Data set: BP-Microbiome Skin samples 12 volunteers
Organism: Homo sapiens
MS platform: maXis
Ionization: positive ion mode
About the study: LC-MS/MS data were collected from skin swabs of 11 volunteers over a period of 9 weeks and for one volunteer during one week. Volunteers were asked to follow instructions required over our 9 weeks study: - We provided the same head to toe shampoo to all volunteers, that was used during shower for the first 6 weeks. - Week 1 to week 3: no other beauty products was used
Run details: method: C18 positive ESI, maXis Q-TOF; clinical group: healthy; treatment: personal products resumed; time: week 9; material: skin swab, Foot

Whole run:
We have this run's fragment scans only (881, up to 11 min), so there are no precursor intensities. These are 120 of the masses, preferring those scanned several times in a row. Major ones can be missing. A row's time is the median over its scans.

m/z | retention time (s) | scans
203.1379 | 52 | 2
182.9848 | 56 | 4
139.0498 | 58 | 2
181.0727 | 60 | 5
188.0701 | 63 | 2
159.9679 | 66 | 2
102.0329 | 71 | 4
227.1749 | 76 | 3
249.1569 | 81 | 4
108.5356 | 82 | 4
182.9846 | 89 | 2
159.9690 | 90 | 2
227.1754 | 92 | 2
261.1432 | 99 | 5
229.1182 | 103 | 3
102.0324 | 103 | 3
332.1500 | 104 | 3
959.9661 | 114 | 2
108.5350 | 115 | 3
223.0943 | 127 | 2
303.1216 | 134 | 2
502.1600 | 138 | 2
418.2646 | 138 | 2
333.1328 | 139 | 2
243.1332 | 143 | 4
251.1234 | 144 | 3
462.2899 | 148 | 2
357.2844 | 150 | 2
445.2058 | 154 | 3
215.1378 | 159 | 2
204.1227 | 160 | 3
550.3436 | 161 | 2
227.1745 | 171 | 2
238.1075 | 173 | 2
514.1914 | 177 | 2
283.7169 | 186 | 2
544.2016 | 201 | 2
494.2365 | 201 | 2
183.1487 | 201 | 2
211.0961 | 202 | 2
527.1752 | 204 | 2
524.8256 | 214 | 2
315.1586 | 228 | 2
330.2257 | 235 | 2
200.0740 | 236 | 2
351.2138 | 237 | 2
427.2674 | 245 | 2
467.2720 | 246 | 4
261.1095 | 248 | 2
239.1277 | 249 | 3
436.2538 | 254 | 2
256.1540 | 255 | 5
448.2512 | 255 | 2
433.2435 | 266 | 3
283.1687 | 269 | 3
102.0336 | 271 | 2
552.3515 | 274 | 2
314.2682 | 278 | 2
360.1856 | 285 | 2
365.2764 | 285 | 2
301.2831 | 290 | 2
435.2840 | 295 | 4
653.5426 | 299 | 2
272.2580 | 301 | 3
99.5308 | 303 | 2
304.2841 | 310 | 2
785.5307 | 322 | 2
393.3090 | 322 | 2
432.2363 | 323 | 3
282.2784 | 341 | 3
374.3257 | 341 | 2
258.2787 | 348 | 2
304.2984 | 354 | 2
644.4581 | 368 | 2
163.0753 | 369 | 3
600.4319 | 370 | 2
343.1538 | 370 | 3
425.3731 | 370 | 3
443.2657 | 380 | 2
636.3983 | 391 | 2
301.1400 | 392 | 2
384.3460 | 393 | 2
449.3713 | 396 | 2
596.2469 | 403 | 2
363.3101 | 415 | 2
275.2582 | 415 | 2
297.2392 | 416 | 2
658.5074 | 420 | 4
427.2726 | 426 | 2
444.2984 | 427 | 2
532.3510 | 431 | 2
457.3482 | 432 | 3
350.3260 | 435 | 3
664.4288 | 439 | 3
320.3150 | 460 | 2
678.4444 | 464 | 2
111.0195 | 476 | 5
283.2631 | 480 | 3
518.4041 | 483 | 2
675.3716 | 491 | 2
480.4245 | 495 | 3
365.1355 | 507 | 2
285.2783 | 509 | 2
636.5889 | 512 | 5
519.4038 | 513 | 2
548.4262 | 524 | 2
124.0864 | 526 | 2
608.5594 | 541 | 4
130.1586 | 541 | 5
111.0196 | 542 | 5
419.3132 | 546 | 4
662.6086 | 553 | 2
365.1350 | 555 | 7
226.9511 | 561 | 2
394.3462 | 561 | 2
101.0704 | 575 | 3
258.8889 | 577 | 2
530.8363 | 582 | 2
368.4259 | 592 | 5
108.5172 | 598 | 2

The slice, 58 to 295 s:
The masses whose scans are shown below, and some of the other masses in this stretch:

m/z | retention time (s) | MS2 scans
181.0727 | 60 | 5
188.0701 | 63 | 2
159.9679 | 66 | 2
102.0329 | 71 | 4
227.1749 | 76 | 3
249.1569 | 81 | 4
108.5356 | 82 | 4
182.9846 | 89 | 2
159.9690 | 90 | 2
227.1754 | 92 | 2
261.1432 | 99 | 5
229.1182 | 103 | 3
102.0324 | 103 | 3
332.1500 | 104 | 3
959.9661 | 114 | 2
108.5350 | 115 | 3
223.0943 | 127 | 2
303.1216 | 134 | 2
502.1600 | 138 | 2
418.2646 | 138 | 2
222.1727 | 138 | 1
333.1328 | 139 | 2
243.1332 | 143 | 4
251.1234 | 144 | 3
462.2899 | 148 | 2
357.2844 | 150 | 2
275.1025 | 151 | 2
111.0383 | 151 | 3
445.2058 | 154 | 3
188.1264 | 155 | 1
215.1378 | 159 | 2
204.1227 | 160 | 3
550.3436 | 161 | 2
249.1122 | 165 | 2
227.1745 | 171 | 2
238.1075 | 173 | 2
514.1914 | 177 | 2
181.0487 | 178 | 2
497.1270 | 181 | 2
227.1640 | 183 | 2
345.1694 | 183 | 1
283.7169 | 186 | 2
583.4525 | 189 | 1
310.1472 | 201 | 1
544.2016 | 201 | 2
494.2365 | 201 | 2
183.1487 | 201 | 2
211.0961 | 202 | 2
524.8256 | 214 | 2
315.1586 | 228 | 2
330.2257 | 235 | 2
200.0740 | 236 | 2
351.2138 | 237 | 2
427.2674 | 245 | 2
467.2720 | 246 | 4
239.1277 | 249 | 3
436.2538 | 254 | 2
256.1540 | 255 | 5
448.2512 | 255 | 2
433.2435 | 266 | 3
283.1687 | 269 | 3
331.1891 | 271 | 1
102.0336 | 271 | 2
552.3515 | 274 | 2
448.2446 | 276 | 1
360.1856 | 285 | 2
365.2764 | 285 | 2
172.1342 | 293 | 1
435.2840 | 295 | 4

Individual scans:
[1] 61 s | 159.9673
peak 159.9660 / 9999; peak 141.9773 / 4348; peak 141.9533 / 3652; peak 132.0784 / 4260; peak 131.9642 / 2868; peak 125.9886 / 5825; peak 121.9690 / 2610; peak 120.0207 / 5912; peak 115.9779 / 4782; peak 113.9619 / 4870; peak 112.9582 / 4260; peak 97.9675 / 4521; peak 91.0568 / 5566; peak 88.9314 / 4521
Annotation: Reads as inorganic or metal-containing ion. A better scan would help confirm this. Estimated probability 0.76.

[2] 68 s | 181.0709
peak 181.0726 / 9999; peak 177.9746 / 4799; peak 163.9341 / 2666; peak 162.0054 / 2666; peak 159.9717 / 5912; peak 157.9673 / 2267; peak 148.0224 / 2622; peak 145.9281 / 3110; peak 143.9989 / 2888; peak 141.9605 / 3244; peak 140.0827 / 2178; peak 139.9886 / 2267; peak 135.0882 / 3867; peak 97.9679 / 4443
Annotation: Best ion formula, uncertain: C7H9N4O2+. This spectrum alone may not be enough to confirm it. Much of the strong signal is not assigned to this ion.

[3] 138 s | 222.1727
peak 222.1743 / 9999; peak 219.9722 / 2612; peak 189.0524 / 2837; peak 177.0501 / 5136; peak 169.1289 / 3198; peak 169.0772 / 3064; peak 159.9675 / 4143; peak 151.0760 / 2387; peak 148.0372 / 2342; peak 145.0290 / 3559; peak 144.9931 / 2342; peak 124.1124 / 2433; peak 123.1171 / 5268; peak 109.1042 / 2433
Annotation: No confident formula. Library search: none.

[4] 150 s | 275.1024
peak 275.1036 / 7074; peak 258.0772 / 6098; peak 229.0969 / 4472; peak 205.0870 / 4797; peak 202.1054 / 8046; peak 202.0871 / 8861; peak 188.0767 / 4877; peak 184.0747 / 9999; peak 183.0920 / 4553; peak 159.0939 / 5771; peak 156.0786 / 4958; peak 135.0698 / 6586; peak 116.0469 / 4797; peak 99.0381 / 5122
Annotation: Mass differences fit NH3 to 258.0772, CH2O2 to 229.0969. No confident formula. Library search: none.

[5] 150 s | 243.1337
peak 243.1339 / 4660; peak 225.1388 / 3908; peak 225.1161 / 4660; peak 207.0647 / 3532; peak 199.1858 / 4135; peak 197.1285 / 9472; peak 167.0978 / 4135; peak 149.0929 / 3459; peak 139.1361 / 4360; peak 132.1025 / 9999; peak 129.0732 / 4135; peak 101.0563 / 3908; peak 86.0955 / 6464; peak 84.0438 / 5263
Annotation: Best ion formula, uncertain: C11H19N2O4+.

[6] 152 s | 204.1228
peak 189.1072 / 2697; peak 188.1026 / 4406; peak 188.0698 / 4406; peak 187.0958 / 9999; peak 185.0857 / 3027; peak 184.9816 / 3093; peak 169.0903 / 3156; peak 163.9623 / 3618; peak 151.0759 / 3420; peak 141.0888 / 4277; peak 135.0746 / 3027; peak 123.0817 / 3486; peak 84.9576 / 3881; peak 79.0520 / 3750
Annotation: Best ion formula, uncertain: C9H18NO4+. Much of the strong signal is not assigned to this ion.

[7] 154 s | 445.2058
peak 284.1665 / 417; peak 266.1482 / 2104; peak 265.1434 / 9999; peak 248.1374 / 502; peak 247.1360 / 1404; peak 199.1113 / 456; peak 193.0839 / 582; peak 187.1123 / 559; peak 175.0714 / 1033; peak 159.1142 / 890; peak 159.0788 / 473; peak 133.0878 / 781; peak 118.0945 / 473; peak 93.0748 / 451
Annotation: Likely formula C21H32O10 ([M+H]+, ion C21H33O10+). A better scan would help confirm this. Estimated probability 0.79.
Possible structures for C21H32O10 [M+H]+ (probability):
  dihydrophaseic acid 4-O-glucoside, CC(C=CC1(O)C2(C)COC1(C)CC(OC1OC(CO)C(O)C(O)C1O)C2)=CC(=O)O, p=0.38
  none of these, p=0.62
Annotated peaks:
  159.0788 C11H11O+
  187.1123 C13H15O+
  193.0839 C11H13O3+
  199.1113 C14H15O+
  265.1434 C15H21O4+ loss of C6H12O6

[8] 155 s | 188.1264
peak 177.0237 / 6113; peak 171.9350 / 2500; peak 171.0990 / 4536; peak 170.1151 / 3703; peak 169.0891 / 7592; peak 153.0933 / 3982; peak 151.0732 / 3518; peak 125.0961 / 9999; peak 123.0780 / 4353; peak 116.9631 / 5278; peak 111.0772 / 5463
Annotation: Ion formula C9H18NO3+; adduct and structure open. A better scan would help confirm this. Much of the strong signal is not assigned to this ion.

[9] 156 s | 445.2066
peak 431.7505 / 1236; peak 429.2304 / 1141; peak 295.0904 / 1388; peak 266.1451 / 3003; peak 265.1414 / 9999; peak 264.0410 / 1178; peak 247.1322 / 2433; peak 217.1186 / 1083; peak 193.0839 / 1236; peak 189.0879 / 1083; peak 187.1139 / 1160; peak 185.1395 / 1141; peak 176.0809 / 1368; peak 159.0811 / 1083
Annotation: Ion formula C21H33O10+; adduct and structure open. A better scan would help confirm this. Much of the strong signal is not assigned to this ion.

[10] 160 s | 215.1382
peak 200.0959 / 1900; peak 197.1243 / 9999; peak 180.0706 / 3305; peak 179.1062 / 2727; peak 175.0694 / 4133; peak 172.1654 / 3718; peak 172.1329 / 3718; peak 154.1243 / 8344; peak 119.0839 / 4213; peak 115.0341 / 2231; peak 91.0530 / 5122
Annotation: Best ion formula, uncertain: C10H19N2O3+.

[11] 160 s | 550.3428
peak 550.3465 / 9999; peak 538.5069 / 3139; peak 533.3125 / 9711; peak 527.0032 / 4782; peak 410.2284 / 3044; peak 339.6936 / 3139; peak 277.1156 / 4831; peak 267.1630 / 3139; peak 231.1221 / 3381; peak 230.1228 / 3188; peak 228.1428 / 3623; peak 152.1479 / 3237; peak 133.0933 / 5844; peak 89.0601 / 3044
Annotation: Mass differences fit NH3 to 533.3125. Small ions: 89.0601 C4H9O2+. No confident formula. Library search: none.

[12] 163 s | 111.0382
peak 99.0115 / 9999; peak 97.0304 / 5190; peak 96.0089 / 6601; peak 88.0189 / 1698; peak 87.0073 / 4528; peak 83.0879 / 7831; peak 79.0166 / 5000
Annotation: No confident formula. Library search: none.

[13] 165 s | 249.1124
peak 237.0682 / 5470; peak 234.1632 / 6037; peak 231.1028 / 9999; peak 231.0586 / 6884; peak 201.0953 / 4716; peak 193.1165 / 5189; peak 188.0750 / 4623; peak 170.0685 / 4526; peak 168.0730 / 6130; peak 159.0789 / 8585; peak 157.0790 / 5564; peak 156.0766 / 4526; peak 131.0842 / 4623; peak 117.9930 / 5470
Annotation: Mass differences fit H2O to 231.1028. No confident formula. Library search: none.

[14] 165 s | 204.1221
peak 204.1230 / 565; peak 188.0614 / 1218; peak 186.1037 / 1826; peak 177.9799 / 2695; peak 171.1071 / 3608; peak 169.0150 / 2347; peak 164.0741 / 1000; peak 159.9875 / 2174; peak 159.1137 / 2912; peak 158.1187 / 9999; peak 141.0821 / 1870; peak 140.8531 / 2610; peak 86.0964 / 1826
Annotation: Best ion formula, uncertain: C9H18NO4+. Much of the strong signal is not assigned to this ion.

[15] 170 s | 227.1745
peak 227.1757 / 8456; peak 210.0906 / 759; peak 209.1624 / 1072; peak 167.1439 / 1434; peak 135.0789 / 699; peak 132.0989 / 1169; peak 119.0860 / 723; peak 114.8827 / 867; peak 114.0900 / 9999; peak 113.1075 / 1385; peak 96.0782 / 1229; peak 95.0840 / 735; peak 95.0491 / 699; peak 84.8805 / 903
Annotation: Best ion formula, uncertain: C12H23N2O2+. This spectrum alone may not be enough to confirm it. Estimated probability 0.59.
Annotated peaks:
  95.0491 C6H7O+ loss of C6H16N2O
  95.0840 C7H11+ loss of C5H12N2O2
  113.1075 C6H13N2+ loss of C6H10O2
  114.0900 C6H12NO+ loss of C6H11NO
  119.0860 C9H11+
  135.0789 C9H11O+
  167.1439 C11H19O+ loss of CH4N2O
  227.1757 C12H23N2O2+ (precursor)

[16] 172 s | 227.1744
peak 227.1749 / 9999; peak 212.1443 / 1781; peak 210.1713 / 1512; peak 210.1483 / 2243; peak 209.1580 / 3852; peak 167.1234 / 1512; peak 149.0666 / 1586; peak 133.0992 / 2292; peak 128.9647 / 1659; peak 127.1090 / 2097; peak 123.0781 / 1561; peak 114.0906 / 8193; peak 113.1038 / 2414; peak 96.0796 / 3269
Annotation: The ion at 114.0906 would be the monomer if this is a proton-bound dimer. Mass differences fit NH3 to 210.1483. No confident formula. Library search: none.

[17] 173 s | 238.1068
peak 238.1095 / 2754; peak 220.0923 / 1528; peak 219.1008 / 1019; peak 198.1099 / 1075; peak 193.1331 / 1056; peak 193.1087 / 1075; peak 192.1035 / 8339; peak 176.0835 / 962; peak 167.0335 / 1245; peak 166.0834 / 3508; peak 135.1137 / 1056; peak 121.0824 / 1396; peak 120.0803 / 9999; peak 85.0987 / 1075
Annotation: Ion formula C12H16NO4+; adduct and structure open. A better scan would help confirm this.

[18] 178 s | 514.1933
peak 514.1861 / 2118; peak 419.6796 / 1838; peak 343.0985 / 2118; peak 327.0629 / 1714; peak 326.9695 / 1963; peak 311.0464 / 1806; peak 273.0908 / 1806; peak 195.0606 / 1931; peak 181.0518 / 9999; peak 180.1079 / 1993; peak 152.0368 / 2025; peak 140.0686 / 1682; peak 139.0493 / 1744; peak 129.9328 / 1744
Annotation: Best ion formula, uncertain: C23H32NO12+. A better scan would help confirm this.

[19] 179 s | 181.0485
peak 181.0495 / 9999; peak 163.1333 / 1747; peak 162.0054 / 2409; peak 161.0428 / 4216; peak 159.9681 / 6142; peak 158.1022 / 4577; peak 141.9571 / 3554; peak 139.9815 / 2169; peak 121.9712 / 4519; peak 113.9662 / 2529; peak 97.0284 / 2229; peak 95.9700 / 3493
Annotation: Best ion formula, uncertain: C9H9O4+. A better scan would help confirm this. Much of the strong signal is not assigned to this ion.

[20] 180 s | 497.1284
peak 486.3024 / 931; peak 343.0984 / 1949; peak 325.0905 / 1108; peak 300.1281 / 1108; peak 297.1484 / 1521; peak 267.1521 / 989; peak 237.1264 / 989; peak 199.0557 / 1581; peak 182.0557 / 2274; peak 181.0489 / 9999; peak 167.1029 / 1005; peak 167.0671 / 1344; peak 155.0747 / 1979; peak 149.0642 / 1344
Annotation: Best ion formula, uncertain: C22H25O13+. A better scan would help confirm this. Estimated probability 0.83.
Possible structures for C22H24O13 [M+H]+ (probability):
  COc1cc(C(=O)OCC2OC(Oc3ccc(O)c(C(=O)O)c3)C(O)C(O)C2O)cc(OC)c1O, p=0.09
  COc1cc(C(=O)OCC2OC(Oc3cc(C(=O)O)ccc3O)C(O)C(O)C2O)cc(OC)c1O, p=0.05
  none of these, p=0.86
Annotated peaks:
  181.0489 C9H9O4+
  237.1264 C17H17O+
  297.1484 C19H21O3+ loss of C3H4O10
  325.0905 C15H17O8+ loss of C7H8O5

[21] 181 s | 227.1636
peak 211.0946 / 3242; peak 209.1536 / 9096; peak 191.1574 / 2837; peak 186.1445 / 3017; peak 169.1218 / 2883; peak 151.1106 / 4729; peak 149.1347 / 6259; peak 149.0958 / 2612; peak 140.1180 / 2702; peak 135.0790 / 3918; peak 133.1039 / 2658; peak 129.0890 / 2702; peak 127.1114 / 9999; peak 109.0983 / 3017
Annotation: Best ion formula, uncertain: C13H23O3+. Much of the strong signal is not assigned to this ion.

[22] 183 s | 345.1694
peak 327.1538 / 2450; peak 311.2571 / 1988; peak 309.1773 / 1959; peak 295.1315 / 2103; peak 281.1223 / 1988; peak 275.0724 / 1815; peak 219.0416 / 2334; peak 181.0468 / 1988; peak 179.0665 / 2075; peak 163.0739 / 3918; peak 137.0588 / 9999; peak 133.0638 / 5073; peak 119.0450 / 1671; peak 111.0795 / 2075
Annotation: Ion formula C20H25O5+; adduct and structure open. Much of the strong signal is not assigned to this ion.

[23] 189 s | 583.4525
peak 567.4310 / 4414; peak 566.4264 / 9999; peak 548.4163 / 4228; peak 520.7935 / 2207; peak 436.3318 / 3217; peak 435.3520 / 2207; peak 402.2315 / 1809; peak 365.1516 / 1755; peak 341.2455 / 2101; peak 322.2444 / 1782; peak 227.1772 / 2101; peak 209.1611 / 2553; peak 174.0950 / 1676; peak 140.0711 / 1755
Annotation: Mass differences fit NH3 to 566.4264, H2O + NH3 to 548.4163. No confident formula. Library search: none.

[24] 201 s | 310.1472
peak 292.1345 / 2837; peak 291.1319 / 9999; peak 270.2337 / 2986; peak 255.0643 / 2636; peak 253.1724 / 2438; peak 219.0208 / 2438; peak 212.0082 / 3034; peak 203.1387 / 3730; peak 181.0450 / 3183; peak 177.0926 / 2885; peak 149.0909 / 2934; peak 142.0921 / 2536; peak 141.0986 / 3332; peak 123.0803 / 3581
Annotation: Small ions: 149.0909 C5H13N2O3+. No confident formula. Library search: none.

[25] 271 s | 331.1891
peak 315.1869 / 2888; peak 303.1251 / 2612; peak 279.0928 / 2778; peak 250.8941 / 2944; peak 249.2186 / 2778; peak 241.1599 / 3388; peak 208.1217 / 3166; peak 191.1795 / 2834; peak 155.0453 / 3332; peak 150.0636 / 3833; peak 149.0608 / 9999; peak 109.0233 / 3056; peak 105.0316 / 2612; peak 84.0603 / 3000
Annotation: Best ion formula, uncertain: C20H27O4+. A better scan would help confirm this. Much of the strong signal is not assigned to this ion.

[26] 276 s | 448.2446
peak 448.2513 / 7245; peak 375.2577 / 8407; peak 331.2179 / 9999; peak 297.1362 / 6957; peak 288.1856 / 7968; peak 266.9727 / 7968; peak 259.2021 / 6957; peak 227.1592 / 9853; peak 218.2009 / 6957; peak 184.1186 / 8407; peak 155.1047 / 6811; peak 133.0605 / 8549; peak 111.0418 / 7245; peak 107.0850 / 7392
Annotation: No confident formula. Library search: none.

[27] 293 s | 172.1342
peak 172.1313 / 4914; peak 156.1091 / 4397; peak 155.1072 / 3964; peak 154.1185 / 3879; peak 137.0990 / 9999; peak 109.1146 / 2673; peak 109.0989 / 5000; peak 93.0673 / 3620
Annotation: Ion formula C9H18NO2+; adduct and structure open. Much of the strong signal is not assigned to this ion.

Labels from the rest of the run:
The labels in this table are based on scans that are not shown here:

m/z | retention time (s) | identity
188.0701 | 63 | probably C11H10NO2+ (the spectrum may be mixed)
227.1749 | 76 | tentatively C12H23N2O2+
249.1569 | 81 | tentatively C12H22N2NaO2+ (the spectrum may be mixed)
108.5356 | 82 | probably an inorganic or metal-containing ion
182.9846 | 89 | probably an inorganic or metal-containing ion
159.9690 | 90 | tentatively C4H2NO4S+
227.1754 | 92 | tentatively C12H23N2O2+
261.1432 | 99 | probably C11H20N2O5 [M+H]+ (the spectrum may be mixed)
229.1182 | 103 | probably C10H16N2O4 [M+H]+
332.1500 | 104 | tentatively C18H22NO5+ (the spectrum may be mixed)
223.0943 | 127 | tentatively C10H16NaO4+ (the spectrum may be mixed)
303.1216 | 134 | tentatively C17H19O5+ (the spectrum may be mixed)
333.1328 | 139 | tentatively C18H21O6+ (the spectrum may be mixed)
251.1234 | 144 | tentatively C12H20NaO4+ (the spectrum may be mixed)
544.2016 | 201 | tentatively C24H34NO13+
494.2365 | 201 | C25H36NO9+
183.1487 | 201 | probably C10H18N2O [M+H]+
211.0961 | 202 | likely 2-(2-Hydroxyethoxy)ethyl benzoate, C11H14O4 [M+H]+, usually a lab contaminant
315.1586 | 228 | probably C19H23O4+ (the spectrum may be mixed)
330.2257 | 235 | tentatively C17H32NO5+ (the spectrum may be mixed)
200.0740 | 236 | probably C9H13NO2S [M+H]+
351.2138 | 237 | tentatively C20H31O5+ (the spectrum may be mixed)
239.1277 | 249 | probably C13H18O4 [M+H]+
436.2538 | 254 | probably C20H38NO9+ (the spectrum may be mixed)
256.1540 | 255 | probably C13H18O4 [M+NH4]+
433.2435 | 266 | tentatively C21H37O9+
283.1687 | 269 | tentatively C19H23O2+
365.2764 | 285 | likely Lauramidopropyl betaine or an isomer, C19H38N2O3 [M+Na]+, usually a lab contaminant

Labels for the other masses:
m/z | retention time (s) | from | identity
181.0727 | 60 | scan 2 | tentatively C7H9N4O2+ (the spectrum may be mixed)
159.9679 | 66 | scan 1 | probably an inorganic or metal-containing ion
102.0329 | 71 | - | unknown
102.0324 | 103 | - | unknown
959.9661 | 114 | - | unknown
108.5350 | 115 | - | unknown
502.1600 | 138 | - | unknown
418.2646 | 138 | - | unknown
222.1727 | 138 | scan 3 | unknown
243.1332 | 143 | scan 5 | tentatively C11H19N2O4+
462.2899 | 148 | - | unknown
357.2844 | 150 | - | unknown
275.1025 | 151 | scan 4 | unknown
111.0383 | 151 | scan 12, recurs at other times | unknown (perhaps background, or a peak's tail)
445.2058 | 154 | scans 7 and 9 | probably C21H32O10 [M+H]+
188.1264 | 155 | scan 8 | probably C9H18NO3+ (the spectrum may be mixed)
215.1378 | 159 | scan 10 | tentatively C10H19N2O3+
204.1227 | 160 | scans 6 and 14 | tentatively C9H18NO4+ (the spectrum may be mixed)
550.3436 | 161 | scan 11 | unknown
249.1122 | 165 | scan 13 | unknown
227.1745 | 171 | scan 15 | tentatively C12H23N2O2+
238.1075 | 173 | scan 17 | probably C12H16NO4+
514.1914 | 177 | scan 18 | tentatively C23H32NO12+
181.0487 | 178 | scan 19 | tentatively C9H9O4+ (the spectrum may be mixed)
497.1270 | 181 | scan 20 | tentatively C22H25O13+
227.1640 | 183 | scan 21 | tentatively C13H23O3+ (the spectrum may be mixed)
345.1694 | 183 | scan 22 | probably C20H25O5+ (the spectrum may be mixed)
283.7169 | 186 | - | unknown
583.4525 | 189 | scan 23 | unknown
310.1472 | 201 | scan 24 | unknown
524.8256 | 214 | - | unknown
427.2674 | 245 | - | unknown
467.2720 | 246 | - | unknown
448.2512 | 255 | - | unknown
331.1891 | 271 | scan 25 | tentatively C20H27O4+ (the spectrum may be mixed)
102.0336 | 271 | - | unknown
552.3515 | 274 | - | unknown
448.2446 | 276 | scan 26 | unknown
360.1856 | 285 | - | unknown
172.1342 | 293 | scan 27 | probably C9H18NO2+ (the spectrum may be mixed)
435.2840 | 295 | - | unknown